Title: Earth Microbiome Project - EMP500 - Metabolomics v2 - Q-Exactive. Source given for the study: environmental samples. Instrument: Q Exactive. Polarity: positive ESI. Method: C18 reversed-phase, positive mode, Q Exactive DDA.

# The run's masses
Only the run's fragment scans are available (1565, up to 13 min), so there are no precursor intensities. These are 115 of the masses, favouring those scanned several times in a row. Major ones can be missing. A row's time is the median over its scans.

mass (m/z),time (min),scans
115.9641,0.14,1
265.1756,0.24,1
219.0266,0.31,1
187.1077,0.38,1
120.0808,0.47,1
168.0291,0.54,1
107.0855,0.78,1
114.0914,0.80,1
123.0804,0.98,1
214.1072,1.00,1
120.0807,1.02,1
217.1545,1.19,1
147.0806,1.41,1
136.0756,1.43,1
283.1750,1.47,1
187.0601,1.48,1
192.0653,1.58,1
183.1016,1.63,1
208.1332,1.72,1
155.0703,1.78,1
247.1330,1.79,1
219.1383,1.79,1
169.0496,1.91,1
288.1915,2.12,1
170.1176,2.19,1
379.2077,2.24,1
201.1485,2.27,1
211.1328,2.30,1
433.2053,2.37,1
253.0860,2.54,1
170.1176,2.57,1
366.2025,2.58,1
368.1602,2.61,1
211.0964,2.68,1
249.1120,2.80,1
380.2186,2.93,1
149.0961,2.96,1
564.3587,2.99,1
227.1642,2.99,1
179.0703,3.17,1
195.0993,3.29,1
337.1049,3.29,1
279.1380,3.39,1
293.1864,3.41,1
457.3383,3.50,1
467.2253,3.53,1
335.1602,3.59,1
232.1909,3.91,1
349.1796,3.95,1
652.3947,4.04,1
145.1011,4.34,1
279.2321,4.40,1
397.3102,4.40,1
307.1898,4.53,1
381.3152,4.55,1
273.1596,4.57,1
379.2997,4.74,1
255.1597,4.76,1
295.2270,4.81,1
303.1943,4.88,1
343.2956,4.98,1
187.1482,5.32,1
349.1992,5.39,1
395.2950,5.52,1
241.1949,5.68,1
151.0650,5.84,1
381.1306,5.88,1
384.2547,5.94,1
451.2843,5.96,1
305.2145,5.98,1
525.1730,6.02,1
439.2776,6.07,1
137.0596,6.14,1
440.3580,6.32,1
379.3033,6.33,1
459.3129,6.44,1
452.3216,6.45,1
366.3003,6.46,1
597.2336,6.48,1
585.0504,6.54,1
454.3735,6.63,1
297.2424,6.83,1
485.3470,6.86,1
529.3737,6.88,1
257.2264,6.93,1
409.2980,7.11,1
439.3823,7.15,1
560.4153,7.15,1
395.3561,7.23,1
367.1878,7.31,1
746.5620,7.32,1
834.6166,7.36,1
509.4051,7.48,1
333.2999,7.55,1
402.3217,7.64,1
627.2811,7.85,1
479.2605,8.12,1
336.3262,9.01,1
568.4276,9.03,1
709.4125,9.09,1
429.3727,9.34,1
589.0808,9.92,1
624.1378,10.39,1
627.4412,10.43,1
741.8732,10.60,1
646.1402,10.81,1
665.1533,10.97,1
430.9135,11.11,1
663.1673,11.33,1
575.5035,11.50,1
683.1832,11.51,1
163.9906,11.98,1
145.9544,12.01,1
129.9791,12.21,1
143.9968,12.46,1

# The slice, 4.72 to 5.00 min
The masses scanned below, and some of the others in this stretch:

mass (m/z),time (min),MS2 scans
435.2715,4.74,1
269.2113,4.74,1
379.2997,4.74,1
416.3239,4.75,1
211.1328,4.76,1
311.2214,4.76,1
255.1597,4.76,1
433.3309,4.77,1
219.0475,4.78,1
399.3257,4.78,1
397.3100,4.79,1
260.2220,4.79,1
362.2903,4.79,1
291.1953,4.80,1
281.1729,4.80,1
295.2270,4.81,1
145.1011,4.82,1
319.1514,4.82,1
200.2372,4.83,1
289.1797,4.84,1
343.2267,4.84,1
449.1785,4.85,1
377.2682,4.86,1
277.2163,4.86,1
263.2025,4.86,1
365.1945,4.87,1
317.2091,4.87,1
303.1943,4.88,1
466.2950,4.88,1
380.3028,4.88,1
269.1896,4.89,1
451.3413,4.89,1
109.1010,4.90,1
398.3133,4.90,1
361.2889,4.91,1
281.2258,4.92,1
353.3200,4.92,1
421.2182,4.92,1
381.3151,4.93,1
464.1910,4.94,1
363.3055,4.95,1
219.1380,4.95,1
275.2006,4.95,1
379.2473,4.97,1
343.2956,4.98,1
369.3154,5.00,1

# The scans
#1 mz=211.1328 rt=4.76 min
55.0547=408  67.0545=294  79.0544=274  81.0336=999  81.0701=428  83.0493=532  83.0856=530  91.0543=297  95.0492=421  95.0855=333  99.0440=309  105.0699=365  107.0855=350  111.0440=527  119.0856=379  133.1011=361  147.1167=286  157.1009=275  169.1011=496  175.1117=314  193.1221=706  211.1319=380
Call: Ion formula C12H19O3+; adduct and structure open.
Peaks: m/z 55.0547 C4H7+; m/z 67.0545 C5H7+; m/z 79.0544 C6H7+; m/z 81.0336 C5H5O+; m/z 81.0701 C6H9+; m/z 83.0493 C5H7O+; m/z 83.0856 C6H11+; m/z 91.0543 C7H7+; m/z 95.0492 C6H7O+; m/z 95.0855 C7H11+; m/z 99.0440 C5H7O2+; m/z 105.0699 C8H9+; m/z 107.0855 C8H11+; m/z 111.0440 C6H7O2+; m/z 119.0856 C9H11+; m/z 133.1011 C10H13+; m/z 147.1167 C11H15+; m/z 157.1009 C12H13+; m/z 175.1117 C12H15O+; m/z 193.1221 C12H17O2+; m/z 211.1319 C12H19O3+ (precursor)

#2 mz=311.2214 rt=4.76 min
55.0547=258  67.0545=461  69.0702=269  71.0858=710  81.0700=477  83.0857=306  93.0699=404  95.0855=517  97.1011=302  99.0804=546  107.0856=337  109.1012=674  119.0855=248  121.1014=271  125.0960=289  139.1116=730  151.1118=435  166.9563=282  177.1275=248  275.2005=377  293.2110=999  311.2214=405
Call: Ion formula C18H31O4+; adduct and structure open.
Peaks: m/z 55.0547 C4H7+; m/z 67.0545 C5H7+; m/z 69.0702 C5H9+; m/z 71.0858 C5H11+; m/z 81.0700 C6H9+; m/z 83.0857 C6H11+; m/z 93.0699 C7H9+; m/z 95.0855 C7H11+; m/z 97.1011 C7H13+; m/z 99.0804 C6H11O+; m/z 107.0856 C8H11+; m/z 109.1012 C8H13+; m/z 119.0855 C9H11+; m/z 121.1014 C9H13+; m/z 125.0960 C8H13O+; m/z 139.1116 C9H15O+; m/z 151.1118 C10H15O+; m/z 177.1275 C12H17O+; m/z 275.2005 C18H27O2+; m/z 293.2110 C18H29O3+; m/z 311.2214 C18H31O4+ (precursor)

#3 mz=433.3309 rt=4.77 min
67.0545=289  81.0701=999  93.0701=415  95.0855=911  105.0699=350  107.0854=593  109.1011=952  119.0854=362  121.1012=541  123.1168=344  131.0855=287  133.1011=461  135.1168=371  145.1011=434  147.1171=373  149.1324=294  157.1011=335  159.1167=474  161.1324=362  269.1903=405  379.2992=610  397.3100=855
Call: Ion formula C27H45O4+; adduct and structure open. Class: Steroids and steroid derivatives.
Peaks: m/z 67.0545 C5H7+; m/z 81.0701 C6H9+; m/z 93.0701 C7H9+; m/z 95.0855 C7H11+; m/z 105.0699 C8H9+; m/z 107.0854 C8H11+; m/z 109.1011 C8H13+; m/z 119.0854 C9H11+; m/z 121.1012 C9H13+; m/z 123.1168 C9H15+; m/z 131.0855 C10H11+; m/z 133.1011 C10H13+; m/z 135.1168 C10H15+; m/z 145.1011 C11H13+; m/z 147.1171 C11H15+; m/z 149.1324 C11H17+; m/z 157.1011 C12H13+; m/z 159.1167 C12H15+; m/z 161.1324 C12H17+; m/z 379.2992 C27H39O+; m/z 397.3100 C27H41O2+

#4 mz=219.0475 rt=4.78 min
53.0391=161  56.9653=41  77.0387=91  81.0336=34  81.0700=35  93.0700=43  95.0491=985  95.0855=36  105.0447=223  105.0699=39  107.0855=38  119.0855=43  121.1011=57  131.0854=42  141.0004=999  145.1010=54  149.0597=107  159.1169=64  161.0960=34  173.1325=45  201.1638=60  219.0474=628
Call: Best structure, with high confidence: Diphenylsulfone, O=S(=O)(c1ccccc1)c1ccccc1 (C12H10O2S, [M+H]+). Class: Benzene and substituted derivatives.
Peaks: m/z 53.0391 C4H5+; m/z 77.0387 C6H5+ phenyl; m/z 95.0491 C6H7O+; m/z 119.0855 C9H11+; m/z 131.0854 C10H11+; m/z 141.0004 C6H5O2S+ (piece *S(=O)(=O)c1ccccc1); m/z 149.0597 C9H9O2+; m/z 219.0474 C12H11O2S+ (precursor)
Candidates for C12H10O2S [M+H]+, with the chance of each: Diphenylsulfone, O=S(=O)(c1ccccc1)c1ccccc1 (0.92); none of these (0.08)

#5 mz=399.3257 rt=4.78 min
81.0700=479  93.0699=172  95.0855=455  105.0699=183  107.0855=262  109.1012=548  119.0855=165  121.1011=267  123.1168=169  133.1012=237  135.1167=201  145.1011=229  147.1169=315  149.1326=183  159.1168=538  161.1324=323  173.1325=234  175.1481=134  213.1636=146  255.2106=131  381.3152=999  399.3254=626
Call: Ion formula C27H43O2+; adduct and structure open. Class: Steroids and steroid derivatives.
Peaks: m/z 81.0700 C6H9+; m/z 93.0699 C7H9+; m/z 95.0855 C7H11+; m/z 105.0699 C8H9+; m/z 107.0855 C8H11+; m/z 109.1012 C8H13+; m/z 119.0855 C9H11+; m/z 121.1011 C9H13+; m/z 123.1168 C9H15+; m/z 133.1012 C10H13+; m/z 135.1167 C10H15+; m/z 145.1011 C11H13+; m/z 147.1169 C11H15+; m/z 149.1326 C11H17+; m/z 159.1168 C12H15+; m/z 161.1324 C12H17+; m/z 173.1325 C13H17+; m/z 175.1481 C13H19+; m/z 213.1636 C16H21+; m/z 255.2106 C19H27+; m/z 381.3152 C27H41O+; m/z 399.3254 C27H43O2+ (precursor)

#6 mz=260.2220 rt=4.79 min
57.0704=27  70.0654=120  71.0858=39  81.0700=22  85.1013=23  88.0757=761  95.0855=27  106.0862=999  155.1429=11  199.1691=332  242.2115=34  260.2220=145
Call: Likely N,N-bis(2-hydroxyethyl)decanamide, CCCCCCCCCC(=O)N(CCO)CCO (C14H29NO3, [M+H]+). Class: Fatty Acyls.
Peaks: m/z 70.0654 C4H8N+; m/z 88.0757 C4H10NO+; m/z 106.0862 C4H12NO2+ (piece *N(CCO)CCO); m/z 199.1691 C12H23O2+; m/z 260.2220 C14H30NO3+ (precursor)
Candidates for C14H29NO3 [M+H]+, with the chance of each: N,N-bis(2-hydroxyethyl)decanamide, CCCCCCCCCC(=O)N(CCO)CCO (0.77); none of these (0.23)

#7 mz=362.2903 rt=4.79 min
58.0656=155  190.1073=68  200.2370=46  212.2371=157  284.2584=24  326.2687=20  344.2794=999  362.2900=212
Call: Ion C19H40NO5+, likely [M+H]+ of C19H39NO5; structure open. Class: Organooxygen compounds.
Peaks: m/z 58.0656 C3H8N+; m/z 190.1073 C8H16NO4+; m/z 200.2370 C13H30N+; m/z 212.2371 C14H30N+; m/z 344.2794 C19H38NO4+; m/z 362.2900 C19H40NO5+ (precursor)
Candidates for C19H39NO5 [M+H]+, with the chance of each: CCCCCCCCCCCCN(C)CC1(O)OCC(O)C(O)C1O (in silico) (0.04); CCCCCCCCCCCCCNC(C=O)C(O)C(O)C(O)CO (0.04); CCCCCCCCCCCCN(C)C1C(O)OC(CO)C(O)C1O (in silico) (0.03); none of these (0.89)

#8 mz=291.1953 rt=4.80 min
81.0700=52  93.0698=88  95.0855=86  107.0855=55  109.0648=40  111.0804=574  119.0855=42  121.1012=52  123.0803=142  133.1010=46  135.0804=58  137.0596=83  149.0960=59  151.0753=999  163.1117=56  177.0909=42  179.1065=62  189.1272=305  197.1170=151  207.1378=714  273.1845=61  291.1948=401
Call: Ion formula C18H27O3+; adduct and structure open.
Peaks: m/z 81.0700 C6H9+; m/z 93.0698 C7H9+; m/z 95.0855 C7H11+; m/z 107.0855 C8H11+; m/z 109.0648 C7H9O+; m/z 111.0804 C7H11O+; m/z 119.0855 C9H11+; m/z 121.1012 C9H13+; m/z 123.0803 C8H11O+; m/z 133.1010 C10H13+; m/z 135.0804 C9H11O+; m/z 137.0596 C8H9O2+; m/z 149.0960 C10H13O+; m/z 151.0753 C9H11O2+; m/z 163.1117 C11H15O+; m/z 177.0909 C11H13O2+; m/z 179.1065 C11H15O2+; m/z 189.1272 C13H17O+; m/z 197.1170 C11H17O3+; m/z 207.1378 C13H19O2+; m/z 273.1845 C18H25O2+; m/z 291.1948 C18H27O3+ (precursor)

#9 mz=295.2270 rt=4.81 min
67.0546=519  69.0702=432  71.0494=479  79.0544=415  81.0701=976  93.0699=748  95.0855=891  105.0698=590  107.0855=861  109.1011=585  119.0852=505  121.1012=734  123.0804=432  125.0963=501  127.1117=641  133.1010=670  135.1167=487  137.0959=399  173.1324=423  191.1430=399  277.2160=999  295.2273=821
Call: Ion formula C18H31O3+; adduct and structure open.
Peaks: m/z 67.0546 C5H7+; m/z 69.0702 C5H9+; m/z 71.0494 C4H7O+; m/z 79.0544 C6H7+; m/z 81.0701 C6H9+; m/z 93.0699 C7H9+; m/z 95.0855 C7H11+; m/z 105.0698 C8H9+; m/z 107.0855 C8H11+; m/z 109.1011 C8H13+; m/z 119.0852 C9H11+; m/z 121.1012 C9H13+; m/z 123.0804 C8H11O+; m/z 125.0963 C8H13O+; m/z 127.1117 C8H15O+; m/z 133.1010 C10H13+; m/z 135.1167 C10H15+; m/z 137.0959 C9H13O+; m/z 191.1430 C13H19O+; m/z 277.2160 C18H29O2+; m/z 295.2273 C18H31O3+ (precursor)

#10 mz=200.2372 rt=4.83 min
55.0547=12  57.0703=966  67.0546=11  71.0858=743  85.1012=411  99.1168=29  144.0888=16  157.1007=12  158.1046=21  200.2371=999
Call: Ion formula C13H30N+; adduct and structure open. Class: Organonitrogen compounds.
Peaks: m/z 57.0703 C4H9+; m/z 71.0858 C5H11+; m/z 85.1012 C6H13+; m/z 200.2371 C13H30N+ (precursor)

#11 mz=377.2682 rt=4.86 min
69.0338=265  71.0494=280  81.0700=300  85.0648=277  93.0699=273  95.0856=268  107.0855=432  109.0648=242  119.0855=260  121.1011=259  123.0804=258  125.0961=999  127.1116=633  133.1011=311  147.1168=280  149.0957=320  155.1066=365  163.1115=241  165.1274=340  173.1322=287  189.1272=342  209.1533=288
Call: Ion formula C23H37O4+; adduct and structure open. This ion alone may not settle the call.
Peaks: m/z 69.0338 C4H5O+; m/z 71.0494 C4H7O+; m/z 81.0700 C6H9+; m/z 85.0648 C5H9O+; m/z 93.0699 C7H9+; m/z 95.0856 C7H11+; m/z 107.0855 C8H11+; m/z 109.0648 C7H9O+; m/z 119.0855 C9H11+; m/z 121.1011 C9H13+; m/z 123.0804 C8H11O+; m/z 125.0961 C8H13O+; m/z 127.1116 C8H15O+; m/z 133.1011 C10H13+; m/z 147.1168 C11H15+; m/z 149.0957 C10H13O+; m/z 155.1066 C9H15O2+; m/z 163.1115 C11H15O+; m/z 165.1274 C11H17O+; m/z 173.1322 C13H17+; m/z 189.1272 C13H17O+; m/z 209.1533 C13H21O2+

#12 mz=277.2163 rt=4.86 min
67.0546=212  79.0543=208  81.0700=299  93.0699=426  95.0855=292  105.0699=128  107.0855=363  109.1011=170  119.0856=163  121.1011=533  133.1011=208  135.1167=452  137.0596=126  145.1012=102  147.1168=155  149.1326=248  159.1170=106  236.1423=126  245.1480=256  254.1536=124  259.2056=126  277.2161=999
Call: Ion formula C18H29O2+; adduct and structure open.
Peaks: m/z 67.0546 C5H7+; m/z 79.0543 C6H7+; m/z 81.0700 C6H9+; m/z 93.0699 C7H9+; m/z 95.0855 C7H11+; m/z 105.0699 C8H9+; m/z 107.0855 C8H11+; m/z 109.1011 C8H13+; m/z 119.0856 C9H11+; m/z 121.1011 C9H13+; m/z 133.1011 C10H13+; m/z 135.1167 C10H15+; m/z 137.0596 C8H9O2+; m/z 145.1012 C11H13+; m/z 147.1168 C11H15+; m/z 149.1326 C11H17+; m/z 159.1170 C12H15+; m/z 259.2056 C18H27O+; m/z 277.2161 C18H29O2+ (precursor)

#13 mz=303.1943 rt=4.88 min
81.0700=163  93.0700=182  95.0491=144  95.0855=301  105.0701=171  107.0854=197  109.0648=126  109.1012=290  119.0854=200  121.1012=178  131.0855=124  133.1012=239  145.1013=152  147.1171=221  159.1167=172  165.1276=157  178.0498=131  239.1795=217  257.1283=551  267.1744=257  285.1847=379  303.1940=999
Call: Mass differences fit H2O to 285.1847. Small ions: 165.1276 C11H17O+, 159.1167 C12H15+, 147.1171 C11H15+, 145.1013 C11H13+, 133.1012 C10H13+, 131.0855 C10H11+, 121.1012 C9H13+, 119.0854 C9H11+, 109.1012 C8H13+, 109.0648 C7H9O+, 107.0854 C8H11+, 105.0701 C8H9+, 95.0855 C7H11+, 95.0491 C6H7O+, 93.0700 C7H9+, 81.0700 C6H9+. Tentative formulas, best first: C14H28ClN4O+, score 0.10. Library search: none.

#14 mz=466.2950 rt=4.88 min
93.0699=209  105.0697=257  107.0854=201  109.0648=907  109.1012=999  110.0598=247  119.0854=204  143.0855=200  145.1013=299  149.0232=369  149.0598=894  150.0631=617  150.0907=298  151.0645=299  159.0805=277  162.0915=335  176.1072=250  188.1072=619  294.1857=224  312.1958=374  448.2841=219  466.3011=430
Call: Ion formula C29H40NO4+; adduct and structure open.
Peaks: m/z 93.0699 C7H9+; m/z 105.0697 C8H9+; m/z 107.0854 C8H11+; m/z 109.0648 C7H9O+; m/z 109.1012 C8H13+; m/z 110.0598 C6H8NO+; m/z 119.0854 C9H11+; m/z 143.0855 C11H11+; m/z 145.1013 C11H13+; m/z 149.0232 C8H5O3+; m/z 149.0598 C9H9O2+; m/z 150.0907 C9H12NO+; m/z 159.0805 C11H11O+; m/z 162.0915 C10H12NO+; m/z 176.1072 C11H14NO+; m/z 188.1072 C12H14NO+; m/z 294.1857 C20H24NO+; m/z 312.1958 C20H26NO2+; m/z 448.2841 C29H38NO3+

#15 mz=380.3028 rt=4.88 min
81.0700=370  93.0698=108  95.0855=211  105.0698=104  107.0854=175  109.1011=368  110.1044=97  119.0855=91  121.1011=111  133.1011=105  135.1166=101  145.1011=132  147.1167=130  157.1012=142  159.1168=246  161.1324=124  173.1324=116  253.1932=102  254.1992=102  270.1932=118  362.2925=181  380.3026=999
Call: Mass differences fit H2O to 362.2925. Small ions: 173.1324 C13H17+, 161.1324 C12H17+, 159.1168 C12H15+, 157.1012 C12H13+, 147.1167 C11H15+, 145.1011 C11H13+, 135.1166 C10H15+, 133.1011 C10H13+, 121.1011 C9H13+, 119.0855 C9H11+, 109.1011 C8H13+, 107.0854 C8H11+, 105.0698 C8H9+, 95.0855 C7H11+, 93.0698 C7H9+, 81.0700 C6H9+. No formula scored well. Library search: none.

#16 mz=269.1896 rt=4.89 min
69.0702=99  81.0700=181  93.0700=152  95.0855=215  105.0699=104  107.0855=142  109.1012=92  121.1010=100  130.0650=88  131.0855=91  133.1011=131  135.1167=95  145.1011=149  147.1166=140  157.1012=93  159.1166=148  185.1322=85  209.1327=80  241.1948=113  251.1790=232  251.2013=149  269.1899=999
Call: Ion formula C19H25O+; adduct and structure open.
Peaks: m/z 69.0702 C5H9+; m/z 81.0700 C6H9+; m/z 93.0700 C7H9+; m/z 95.0855 C7H11+; m/z 105.0699 C8H9+; m/z 107.0855 C8H11+; m/z 109.1012 C8H13+; m/z 121.1010 C9H13+; m/z 131.0855 C10H11+; m/z 133.1011 C10H13+; m/z 135.1167 C10H15+; m/z 145.1011 C11H13+; m/z 147.1166 C11H15+; m/z 157.1012 C12H13+; m/z 159.1166 C12H15+; m/z 185.1322 C14H17+; m/z 209.1327 C16H17+; m/z 241.1948 C18H25+; m/z 251.1790 C19H23+; m/z 269.1899 C19H25O+ (precursor)

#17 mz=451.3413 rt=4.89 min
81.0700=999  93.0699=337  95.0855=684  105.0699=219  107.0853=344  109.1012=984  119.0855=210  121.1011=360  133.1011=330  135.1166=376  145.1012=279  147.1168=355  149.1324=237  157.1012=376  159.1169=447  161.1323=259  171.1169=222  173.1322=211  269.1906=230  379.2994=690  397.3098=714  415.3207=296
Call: Ion formula C27H47O5+; adduct and structure open. Class: Steroids and steroid derivatives.
Peaks: m/z 81.0700 C6H9+; m/z 93.0699 C7H9+; m/z 95.0855 C7H11+; m/z 105.0699 C8H9+; m/z 107.0853 C8H11+; m/z 109.1012 C8H13+; m/z 119.0855 C9H11+; m/z 121.1011 C9H13+; m/z 133.1011 C10H13+; m/z 135.1166 C10H15+; m/z 145.1012 C11H13+; m/z 147.1168 C11H15+; m/z 149.1324 C11H17+; m/z 157.1012 C12H13+; m/z 159.1169 C12H15+; m/z 161.1323 C12H17+; m/z 171.1169 C13H15+; m/z 173.1322 C13H17+; m/z 379.2994 C27H39O+; m/z 397.3098 C27H41O2+; m/z 415.3207 C27H43O3+

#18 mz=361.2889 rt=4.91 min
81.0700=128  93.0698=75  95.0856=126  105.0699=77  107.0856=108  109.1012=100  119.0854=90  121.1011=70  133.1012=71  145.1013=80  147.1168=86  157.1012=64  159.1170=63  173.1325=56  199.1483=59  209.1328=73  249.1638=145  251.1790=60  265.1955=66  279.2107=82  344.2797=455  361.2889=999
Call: Small ions: 173.1325 C13H17+, 159.1170 C12H15+, 157.1012 C12H13+, 147.1168 C11H15+, 145.1013 C11H13+, 133.1012 C10H13+, 121.1011 C9H13+, 119.0854 C9H11+, 109.1012 C8H13+, 107.0856 C8H11+, 105.0699 C8H9+, 95.0856 C7H11+, 93.0698 C7H9+, 81.0700 C6H9+. No formula scored well. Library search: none.

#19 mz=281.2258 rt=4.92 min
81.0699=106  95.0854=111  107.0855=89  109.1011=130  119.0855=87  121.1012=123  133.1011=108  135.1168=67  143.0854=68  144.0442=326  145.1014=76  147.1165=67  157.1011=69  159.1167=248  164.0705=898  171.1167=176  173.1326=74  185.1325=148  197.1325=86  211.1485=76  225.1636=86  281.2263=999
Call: Ion formula C21H29+; adduct and structure open. Possibly formed in the source.

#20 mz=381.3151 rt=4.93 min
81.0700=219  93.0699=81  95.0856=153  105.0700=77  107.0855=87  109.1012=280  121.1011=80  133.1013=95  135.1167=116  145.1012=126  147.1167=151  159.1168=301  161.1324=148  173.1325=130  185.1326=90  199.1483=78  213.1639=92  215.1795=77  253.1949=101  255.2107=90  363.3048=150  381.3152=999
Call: Ion formula C27H41O+; adduct and structure open. Class: Steroids and steroid derivatives.
Peaks: m/z 81.0700 C6H9+; m/z 93.0699 C7H9+; m/z 95.0856 C7H11+; m/z 105.0700 C8H9+; m/z 107.0855 C8H11+; m/z 109.1012 C8H13+; m/z 121.1011 C9H13+; m/z 133.1013 C10H13+; m/z 135.1167 C10H15+; m/z 145.1012 C11H13+; m/z 147.1167 C11H15+; m/z 159.1168 C12H15+; m/z 161.1324 C12H17+; m/z 173.1325 C13H17+; m/z 185.1326 C14H17+; m/z 199.1483 C15H19+; m/z 213.1639 C16H21+; m/z 215.1795 C16H23+; m/z 253.1949 C19H25+; m/z 255.2107 C19H27+; m/z 363.3048 C27H39+; m/z 381.3152 C27H41O+ (precursor)

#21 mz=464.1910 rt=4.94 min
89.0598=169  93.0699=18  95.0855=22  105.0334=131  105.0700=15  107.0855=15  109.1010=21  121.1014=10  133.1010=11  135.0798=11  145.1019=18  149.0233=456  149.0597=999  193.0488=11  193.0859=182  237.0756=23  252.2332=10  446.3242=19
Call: Ion C23H30NO9+, likely [M+NH4]+ of C23H26O9; structure open. Class: Benzene and substituted derivatives.
Peaks: m/z 89.0598 C4H9O2+; m/z 105.0334 C7H5O+; m/z 149.0233 C8H5O3+; m/z 149.0597 C9H9O2+; m/z 193.0859 C11H13O3+
Candidates for C23H26O9 [M+NH4]+, with the chance of each: O=C(OCCOCCOC(=O)c1ccccc1C(=O)OCCOCCO)c1ccccc1 (in silico) (0.23); none of these (0.77)

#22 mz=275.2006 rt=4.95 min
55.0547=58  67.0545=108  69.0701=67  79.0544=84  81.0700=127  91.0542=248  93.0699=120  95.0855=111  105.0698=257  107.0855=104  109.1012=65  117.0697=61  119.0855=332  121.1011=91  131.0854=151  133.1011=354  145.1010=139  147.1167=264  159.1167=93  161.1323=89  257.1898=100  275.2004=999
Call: Ion formula C18H27O2+; adduct and structure open. Class: Fatty Acyls.
Peaks: m/z 55.0547 C4H7+; m/z 67.0545 C5H7+; m/z 69.0701 C5H9+; m/z 79.0544 C6H7+; m/z 81.0700 C6H9+; m/z 91.0542 C7H7+; m/z 93.0699 C7H9+; m/z 95.0855 C7H11+; m/z 105.0698 C8H9+; m/z 107.0855 C8H11+; m/z 109.1012 C8H13+; m/z 117.0697 C9H9+; m/z 119.0855 C9H11+; m/z 121.1011 C9H13+; m/z 131.0854 C10H11+; m/z 133.1011 C10H13+; m/z 145.1010 C11H13+; m/z 147.1167 C11H15+; m/z 159.1167 C12H15+; m/z 161.1323 C12H17+; m/z 257.1898 C18H25O+; m/z 275.2004 C18H27O2+ (precursor)

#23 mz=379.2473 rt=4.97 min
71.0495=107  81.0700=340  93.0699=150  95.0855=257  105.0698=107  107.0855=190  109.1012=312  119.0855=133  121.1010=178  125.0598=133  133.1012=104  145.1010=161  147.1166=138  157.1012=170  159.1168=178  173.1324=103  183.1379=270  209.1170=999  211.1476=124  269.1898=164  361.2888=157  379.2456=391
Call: Ion C22H35O5+, likely [M+H]+ of C22H34O5; structure open.
Peaks: m/z 71.0495 C4H7O+; m/z 81.0700 C6H9+; m/z 93.0699 C7H9+; m/z 95.0855 C7H11+; m/z 105.0698 C8H9+; m/z 107.0855 C8H11+; m/z 109.1012 C8H13+; m/z 119.0855 C9H11+; m/z 121.1010 C9H13+; m/z 125.0598 C7H9O2+; m/z 133.1012 C10H13+; m/z 145.1010 C11H13+; m/z 147.1166 C11H15+; m/z 157.1012 C12H13+; m/z 159.1168 C12H15+; m/z 173.1324 C13H17+; m/z 183.1379 C11H19O2+; m/z 209.1170 C12H17O3+; m/z 269.1898 C19H25O+; m/z 379.2456 C22H35O5+ (precursor)

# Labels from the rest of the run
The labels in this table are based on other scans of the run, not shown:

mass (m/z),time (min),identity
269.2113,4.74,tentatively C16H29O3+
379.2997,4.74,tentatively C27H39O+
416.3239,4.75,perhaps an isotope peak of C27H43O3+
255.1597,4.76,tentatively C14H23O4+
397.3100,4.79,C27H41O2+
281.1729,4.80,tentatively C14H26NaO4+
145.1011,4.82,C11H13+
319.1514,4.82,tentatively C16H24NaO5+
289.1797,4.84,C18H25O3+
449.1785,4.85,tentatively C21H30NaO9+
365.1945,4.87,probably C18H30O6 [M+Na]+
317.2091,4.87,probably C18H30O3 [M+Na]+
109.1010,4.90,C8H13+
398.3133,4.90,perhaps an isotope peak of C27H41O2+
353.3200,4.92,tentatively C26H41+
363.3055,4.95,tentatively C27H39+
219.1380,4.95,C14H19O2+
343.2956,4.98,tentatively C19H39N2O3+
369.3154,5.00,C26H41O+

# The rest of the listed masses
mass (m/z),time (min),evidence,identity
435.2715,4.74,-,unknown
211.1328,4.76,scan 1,C12H19O3+
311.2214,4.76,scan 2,C18H31O4+
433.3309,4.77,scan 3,C27H45O4+
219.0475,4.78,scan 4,"Diphenylsulfone, C12H10O2S [M+H]+, usually a lab contaminant"
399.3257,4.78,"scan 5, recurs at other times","C27H43O2+ (perhaps background, or a peak's tail)"
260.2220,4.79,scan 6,"likely N,N-bis(2-hydroxyethyl)decanamide, C14H29NO3 [M+H]+, usually a lab contaminant"
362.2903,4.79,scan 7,probably C19H39NO5 [M+H]+
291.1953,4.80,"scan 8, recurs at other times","C18H27O3+ (perhaps background, or a peak's tail)"
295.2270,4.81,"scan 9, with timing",probably [M+H]+ of the molecule that gives 317.2091 (C18H30O3)
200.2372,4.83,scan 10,C13H30N+
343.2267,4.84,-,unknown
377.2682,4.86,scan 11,probably C23H37O4+
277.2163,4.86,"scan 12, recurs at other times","C18H29O2+ (perhaps background, or a peak's tail)"
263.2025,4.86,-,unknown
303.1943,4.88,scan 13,unknown
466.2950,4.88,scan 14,C29H40NO4+
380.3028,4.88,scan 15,unknown
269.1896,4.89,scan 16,C19H25O+
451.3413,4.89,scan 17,C27H47O5+
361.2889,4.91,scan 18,unknown
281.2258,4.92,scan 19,probably C21H29+
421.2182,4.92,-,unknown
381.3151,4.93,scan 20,C27H41O+
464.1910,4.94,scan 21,probably C23H26O9 [M+NH4]+
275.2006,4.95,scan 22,C18H27O2+
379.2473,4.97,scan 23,probably C22H34O5 [M+H]+

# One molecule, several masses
- At 4.87 min, 2 masses probably come from one molecule, C18H30O3: 317.2091 [M+Na]+ and 295.2270 [M+H]+.